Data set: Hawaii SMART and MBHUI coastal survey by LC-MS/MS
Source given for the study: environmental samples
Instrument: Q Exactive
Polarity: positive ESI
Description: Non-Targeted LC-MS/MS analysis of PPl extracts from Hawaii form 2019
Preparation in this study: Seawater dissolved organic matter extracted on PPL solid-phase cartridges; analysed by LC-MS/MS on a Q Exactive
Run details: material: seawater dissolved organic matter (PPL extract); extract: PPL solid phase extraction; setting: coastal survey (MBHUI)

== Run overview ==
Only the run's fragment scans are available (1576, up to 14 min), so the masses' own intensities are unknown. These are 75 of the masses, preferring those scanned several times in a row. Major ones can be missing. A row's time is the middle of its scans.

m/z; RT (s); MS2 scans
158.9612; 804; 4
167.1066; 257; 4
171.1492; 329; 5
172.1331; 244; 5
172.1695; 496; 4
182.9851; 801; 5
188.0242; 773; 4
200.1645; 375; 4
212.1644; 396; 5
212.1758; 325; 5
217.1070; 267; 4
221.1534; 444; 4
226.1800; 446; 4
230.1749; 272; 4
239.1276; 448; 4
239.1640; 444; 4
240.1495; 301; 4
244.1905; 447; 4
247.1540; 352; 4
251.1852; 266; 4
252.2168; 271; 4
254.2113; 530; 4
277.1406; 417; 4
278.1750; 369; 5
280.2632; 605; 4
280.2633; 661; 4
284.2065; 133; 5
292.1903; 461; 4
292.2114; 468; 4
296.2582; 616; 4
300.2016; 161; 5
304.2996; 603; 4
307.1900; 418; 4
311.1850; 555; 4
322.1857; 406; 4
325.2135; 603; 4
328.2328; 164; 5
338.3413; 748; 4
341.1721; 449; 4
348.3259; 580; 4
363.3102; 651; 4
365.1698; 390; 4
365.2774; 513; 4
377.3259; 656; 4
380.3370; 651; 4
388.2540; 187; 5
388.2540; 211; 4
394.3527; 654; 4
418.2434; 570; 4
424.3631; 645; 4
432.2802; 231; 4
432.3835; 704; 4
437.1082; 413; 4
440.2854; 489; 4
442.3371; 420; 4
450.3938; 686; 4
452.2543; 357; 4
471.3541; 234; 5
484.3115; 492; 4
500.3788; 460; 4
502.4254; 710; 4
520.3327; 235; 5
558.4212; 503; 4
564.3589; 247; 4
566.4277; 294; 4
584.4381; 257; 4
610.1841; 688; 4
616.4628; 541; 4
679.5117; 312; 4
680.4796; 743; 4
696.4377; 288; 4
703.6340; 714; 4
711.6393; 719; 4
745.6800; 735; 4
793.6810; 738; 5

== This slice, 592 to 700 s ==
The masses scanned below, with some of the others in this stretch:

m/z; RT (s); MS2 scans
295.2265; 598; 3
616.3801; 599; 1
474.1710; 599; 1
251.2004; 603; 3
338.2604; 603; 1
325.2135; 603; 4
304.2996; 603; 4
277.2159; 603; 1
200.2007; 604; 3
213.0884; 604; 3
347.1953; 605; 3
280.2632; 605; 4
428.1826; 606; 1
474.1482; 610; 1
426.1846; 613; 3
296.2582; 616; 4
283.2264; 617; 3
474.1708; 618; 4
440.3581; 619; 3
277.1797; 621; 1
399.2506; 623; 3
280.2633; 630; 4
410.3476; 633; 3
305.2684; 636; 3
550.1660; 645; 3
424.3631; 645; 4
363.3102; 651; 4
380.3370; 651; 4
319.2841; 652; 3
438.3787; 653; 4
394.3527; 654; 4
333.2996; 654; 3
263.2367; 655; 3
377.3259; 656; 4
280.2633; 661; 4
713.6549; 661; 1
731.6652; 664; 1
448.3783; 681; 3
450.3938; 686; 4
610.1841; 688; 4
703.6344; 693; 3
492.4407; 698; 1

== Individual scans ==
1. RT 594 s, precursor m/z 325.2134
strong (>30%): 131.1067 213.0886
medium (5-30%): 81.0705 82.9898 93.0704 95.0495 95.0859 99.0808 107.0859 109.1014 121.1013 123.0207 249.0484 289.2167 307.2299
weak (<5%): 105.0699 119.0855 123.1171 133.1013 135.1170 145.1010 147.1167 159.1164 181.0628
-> Tentative composition C15H34O5P+.
Assigned peaks: 81.0705 C6H9+ | 82.9898 H4O3P+ | 93.0704 C7H9+ | 95.0495 C6H7O+ | 95.0859 C7H11+ | 99.0808 C6H11O+ | 105.0699 C8H9+ | 107.0859 C8H11+ | 109.1014 C8H13+ | 119.0855 C9H11+ | 123.0207 C3H8O3P+ | 123.1171 C9H15+ | 131.1067 C7H15O2+ | 133.1013 C10H13+ | 135.1170 C10H15+ | 145.1010 C11H13+ | 147.1167 C11H15+ | 159.1164 C12H15+ | 181.0628 C6H14O4P+ | 213.0886 C7H18O5P+

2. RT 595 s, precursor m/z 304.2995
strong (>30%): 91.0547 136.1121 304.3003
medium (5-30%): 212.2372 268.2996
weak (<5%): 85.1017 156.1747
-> Likely formula C21H38N ([M]+, ion C21H38N+). Likely class: Benzene and substituted derivatives.
Assigned peaks: 85.1017 C6H13+ | 91.0547 C7H7+ | 136.1121 C9H14N+ | 156.1747 C10H22N+ | 212.2372 C14H30N+ | 304.3003 precursor

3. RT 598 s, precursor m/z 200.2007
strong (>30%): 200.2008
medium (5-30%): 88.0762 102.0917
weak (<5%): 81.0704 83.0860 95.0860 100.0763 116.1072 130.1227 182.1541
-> Likely Dodecanamide, CCCCCCCCCCCC(N)=O or a close isomer (C12H25NO, [M+H]+). Likely class: Fatty Acyls.
Assigned peaks: 81.0704 C6H9+ | 83.0860 C6H11+ | 88.0762 C4H10NO+ | 95.0860 C7H11+ | 100.0763 C5H10NO+ | 102.0917 C5H12NO+ | 116.1072 C6H14NO+ | 130.1227 C7H16NO+ | 200.2008 precursor

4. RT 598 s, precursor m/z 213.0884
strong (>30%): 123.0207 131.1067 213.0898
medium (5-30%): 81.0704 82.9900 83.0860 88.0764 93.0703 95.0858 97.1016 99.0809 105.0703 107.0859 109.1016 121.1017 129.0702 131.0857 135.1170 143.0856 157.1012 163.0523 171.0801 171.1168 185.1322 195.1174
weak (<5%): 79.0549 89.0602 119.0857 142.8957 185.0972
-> By mass alone: 157.1012 C12H13+, 143.0856 C11H11+, 131.1067 C7H15O2+, 131.0857 C10H11+, 129.0702 C10H9+, 109.1016 C8H13+, 107.0859 C8H11+, 105.0703 C8H9+, 99.0809 C6H11O+, 95.0858 C7H11+, 93.0703 C7H9+, 88.0764 C4H10NO+, 83.0860 C6H11+, 81.0704 C6H9+. Ranked ion formulas (unconfirmed): C7H18O5P+, score 0.41. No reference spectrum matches.

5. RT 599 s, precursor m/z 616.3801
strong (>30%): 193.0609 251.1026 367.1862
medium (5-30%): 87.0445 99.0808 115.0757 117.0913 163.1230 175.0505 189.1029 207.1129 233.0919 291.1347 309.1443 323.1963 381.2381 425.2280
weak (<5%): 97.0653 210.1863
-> By mass alone: 163.1230 C10H15N2+, 117.0913 C6H13O2+, 115.0757 C6H11O2+, 99.0808 C6H11O+, 87.0445 C4H7O2+. No confident formula. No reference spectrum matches.

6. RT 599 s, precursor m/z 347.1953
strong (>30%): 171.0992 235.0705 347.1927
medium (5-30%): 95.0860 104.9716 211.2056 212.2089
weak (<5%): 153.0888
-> Tentative composition C15H33NaO5P+.
Assigned peaks: 95.0860 C7H11+ | 104.9716 H3NaO3P+ | 153.0888 C7H14NaO2+ | 211.2056 C14H27O+ | 235.0705 C7H17NaO5P+ | 347.1927 precursor

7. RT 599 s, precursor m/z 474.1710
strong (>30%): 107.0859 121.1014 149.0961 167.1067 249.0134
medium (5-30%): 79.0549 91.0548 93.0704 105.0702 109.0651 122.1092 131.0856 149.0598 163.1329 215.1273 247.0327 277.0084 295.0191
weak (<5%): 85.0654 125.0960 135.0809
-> By mass alone: 163.1329 C8H19O3+, 149.0961 C10H13O+, 131.0856 C10H11+, 109.0651 C7H9O+, 107.0859 C8H11+, 105.0702 C8H9+, 93.0704 C7H9+, 91.0548 C7H7+, 79.0549 C6H7+. No confident formula. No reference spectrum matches.

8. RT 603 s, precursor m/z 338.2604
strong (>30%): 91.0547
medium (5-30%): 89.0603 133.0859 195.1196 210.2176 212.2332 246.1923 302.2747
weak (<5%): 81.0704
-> Tentative composition C21H37ClN+.
Assigned peaks: 81.0704 C6H9+ | 91.0547 C7H7+

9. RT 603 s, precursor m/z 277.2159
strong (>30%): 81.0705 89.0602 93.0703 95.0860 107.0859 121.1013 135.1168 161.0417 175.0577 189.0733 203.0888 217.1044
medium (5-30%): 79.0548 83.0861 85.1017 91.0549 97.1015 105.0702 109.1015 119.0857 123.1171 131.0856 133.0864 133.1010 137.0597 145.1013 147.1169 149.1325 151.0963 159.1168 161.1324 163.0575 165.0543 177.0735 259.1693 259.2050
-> Composition C18H29O2+; not identified further.
Assigned peaks: 79.0548 C6H7+ | 81.0705 C6H9+ | 83.0861 C6H11+ | 85.1017 C6H13+ | 91.0549 C7H7+ | 93.0703 C7H9+ | 95.0860 C7H11+ | 97.1015 C7H13+ | 105.0702 C8H9+ | 107.0859 C8H11+ | 109.1015 C8H13+ | 119.0857 C9H11+ | 123.1171 C9H15+ | 131.0856 C10H11+ | 133.1010 C10H13+ | 135.1168 C10H15+ | 137.0597 C8H9O2+ | 145.1013 C11H13+ | 147.1169 C11H15+ | 149.1325 C11H17+ | 159.1168 C12H15+ | 161.1324 C12H17+

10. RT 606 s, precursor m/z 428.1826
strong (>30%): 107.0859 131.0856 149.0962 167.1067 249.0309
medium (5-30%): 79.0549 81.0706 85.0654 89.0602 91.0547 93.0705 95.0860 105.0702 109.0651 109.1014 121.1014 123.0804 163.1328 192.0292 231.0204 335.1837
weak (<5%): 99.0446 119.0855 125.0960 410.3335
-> By mass alone: 149.0962 C10H13O+, 131.0856 C10H11+, 123.0804 C8H11O+, 109.1014 C8H13+, 109.0651 C7H9O+, 107.0859 C8H11+, 105.0702 C8H9+, 95.0860 C7H11+, 93.0705 C7H9+, 91.0547 C7H7+, 89.0602 C4H9O2+, 85.0654 C5H9O+, 81.0706 C6H9+, 79.0549 C6H7+. No confident formula. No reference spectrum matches.

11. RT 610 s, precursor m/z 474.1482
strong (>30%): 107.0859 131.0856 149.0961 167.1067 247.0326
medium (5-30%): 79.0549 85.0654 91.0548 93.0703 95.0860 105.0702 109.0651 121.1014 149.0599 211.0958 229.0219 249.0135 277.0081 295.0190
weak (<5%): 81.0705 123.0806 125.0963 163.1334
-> By mass alone: 149.0961 C10H13O+, 131.0856 C10H11+, 109.0651 C7H9O+, 107.0859 C8H11+, 105.0702 C8H9+, 95.0860 C7H11+, 93.0703 C7H9+, 91.0548 C7H7+, 85.0654 C5H9O+, 79.0549 C6H7+. No confident formula. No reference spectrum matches.

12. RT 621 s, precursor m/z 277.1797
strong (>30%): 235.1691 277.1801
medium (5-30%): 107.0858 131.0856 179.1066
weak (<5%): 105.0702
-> Likely formula C17H24O3 ([M+H]+, ion C17H25O3+).
Ranked candidates for C17H24O3 [M+H]+: (3,6-ditert-butyl-2-formylphenyl) acetate, CC(=O)Oc1c(C(C)(C)C)ccc(C(C)(C)C)c1C=O, p=9% | (2,6-ditert-butyl-4-formylphenyl) acetate, CC(=O)Oc1c(C(C)(C)C)cc(C=O)cc1C(C)(C)C, p=4% | CC(=O)OC=C1C=C(C(C)(C)C)C(=O)C(C(C)(C)C)=C1, p=3% | other, p=84%
Assigned peaks: 105.0702 C8H9+ | 107.0858 C8H11+ | 131.0856 C10H11+ | 179.1066 C11H15O2+ | 235.1691 C15H23O2+ | 277.1801 precursor

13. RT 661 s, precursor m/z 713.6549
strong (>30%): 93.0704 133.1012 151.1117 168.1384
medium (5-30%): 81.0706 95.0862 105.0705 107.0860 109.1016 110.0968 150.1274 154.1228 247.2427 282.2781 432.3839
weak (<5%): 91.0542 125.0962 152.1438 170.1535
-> By mass alone: 168.1384 C10H18NO+, 154.1228 C9H16NO+, 133.1012 C10H13+, 110.0968 C7H12N+, 109.1016 C8H13+, 107.0860 C8H11+, 105.0705 C8H9+, 95.0862 C7H11+, 93.0704 C7H9+, 81.0706 C6H9+. No confident formula. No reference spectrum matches.

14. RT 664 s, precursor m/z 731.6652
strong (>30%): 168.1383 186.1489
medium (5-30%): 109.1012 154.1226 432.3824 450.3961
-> Ranked ion formulas (unconfirmed): C46H87N2O4+, score 0.63. Under C46H87N2O4+: fragments: 450.3961 C28H52NO3+, 186.1489 C10H20NO2+, 168.1383 C10H18NO+, 154.1226 C9H16NO+, 109.1012 C8H13+. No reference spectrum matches.

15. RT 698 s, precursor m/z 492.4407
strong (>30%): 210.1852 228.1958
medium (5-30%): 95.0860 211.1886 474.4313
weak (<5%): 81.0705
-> [M+H]+ of Cer 31:3;O2, C31H57NO3.
Assigned peaks: 81.0705 C6H9+ | 95.0860 C7H11+ | 210.1852 C13H24NO+ | 228.1958 C13H26NO2+ | 474.4313 C31H56NO2+

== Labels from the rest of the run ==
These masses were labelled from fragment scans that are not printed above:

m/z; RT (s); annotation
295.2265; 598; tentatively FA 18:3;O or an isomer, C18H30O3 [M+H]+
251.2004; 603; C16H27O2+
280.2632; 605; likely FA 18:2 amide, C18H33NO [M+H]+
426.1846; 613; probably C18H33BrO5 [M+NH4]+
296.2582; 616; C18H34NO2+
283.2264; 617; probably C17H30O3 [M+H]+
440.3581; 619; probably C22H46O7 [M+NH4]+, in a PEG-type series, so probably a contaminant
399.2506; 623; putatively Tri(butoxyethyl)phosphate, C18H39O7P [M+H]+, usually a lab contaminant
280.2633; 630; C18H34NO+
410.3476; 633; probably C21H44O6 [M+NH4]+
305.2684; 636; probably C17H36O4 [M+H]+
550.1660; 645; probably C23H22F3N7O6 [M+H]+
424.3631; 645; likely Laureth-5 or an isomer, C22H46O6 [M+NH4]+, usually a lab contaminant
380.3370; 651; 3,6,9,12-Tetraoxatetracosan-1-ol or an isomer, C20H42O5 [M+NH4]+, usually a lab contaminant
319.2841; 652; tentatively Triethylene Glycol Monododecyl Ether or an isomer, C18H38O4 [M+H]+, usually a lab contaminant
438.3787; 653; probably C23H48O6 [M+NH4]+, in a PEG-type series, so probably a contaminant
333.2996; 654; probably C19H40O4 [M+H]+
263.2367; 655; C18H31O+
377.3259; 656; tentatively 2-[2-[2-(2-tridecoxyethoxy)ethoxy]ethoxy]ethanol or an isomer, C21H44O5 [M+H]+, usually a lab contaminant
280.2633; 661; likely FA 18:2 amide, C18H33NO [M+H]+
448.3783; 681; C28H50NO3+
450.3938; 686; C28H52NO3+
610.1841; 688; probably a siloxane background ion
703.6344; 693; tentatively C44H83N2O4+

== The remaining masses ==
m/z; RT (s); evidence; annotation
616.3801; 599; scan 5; unknown
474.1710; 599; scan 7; unknown
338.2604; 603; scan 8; tentatively C21H37ClN+
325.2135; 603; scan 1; tentatively C15H34O5P+
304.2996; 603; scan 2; probably C21H38N [M]+
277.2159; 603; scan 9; C18H29O2+
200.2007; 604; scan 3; likely Dodecanamide or an isomer, C12H25NO [M+H]+, usually a lab contaminant
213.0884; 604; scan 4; unknown
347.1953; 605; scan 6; tentatively C15H33NaO5P+
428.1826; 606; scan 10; unknown
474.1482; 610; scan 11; unknown
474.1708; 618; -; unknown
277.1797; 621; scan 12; probably C17H24O3 [M+H]+
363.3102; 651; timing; probably [M+H]+ of the molecule that gives 380.3370 (3,6,9,12-Tetraoxatetracosan-1-ol or an isomer), usually a lab contaminant
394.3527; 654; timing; probably [M+NH4]+ of the molecule that gives 377.3259 (C21H44O5), usually a lab contaminant
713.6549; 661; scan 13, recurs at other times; unknown (perhaps background, or a peak's tail)
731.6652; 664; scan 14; unknown
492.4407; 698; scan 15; Cer 31:3;O2, C31H57NO3 [M+H]+

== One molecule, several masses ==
- At 651 s, 2 masses probably come from one molecule, 3,6,9,12-Tetraoxatetracosan-1-ol or an isomer (C20H42O5), usually a lab contaminant: 380.3370 [M+NH4]+ and 363.3102 [M+H]+.
- At 656 s, 2 masses probably come from one molecule, tentatively 2-[2-[2-(2-tridecoxyethoxy)ethoxy]ethoxy]ethanol or an isomer (C21H44O5), usually a lab contaminant: 377.3259 [M+H]+ and 394.3527 [M+NH4]+.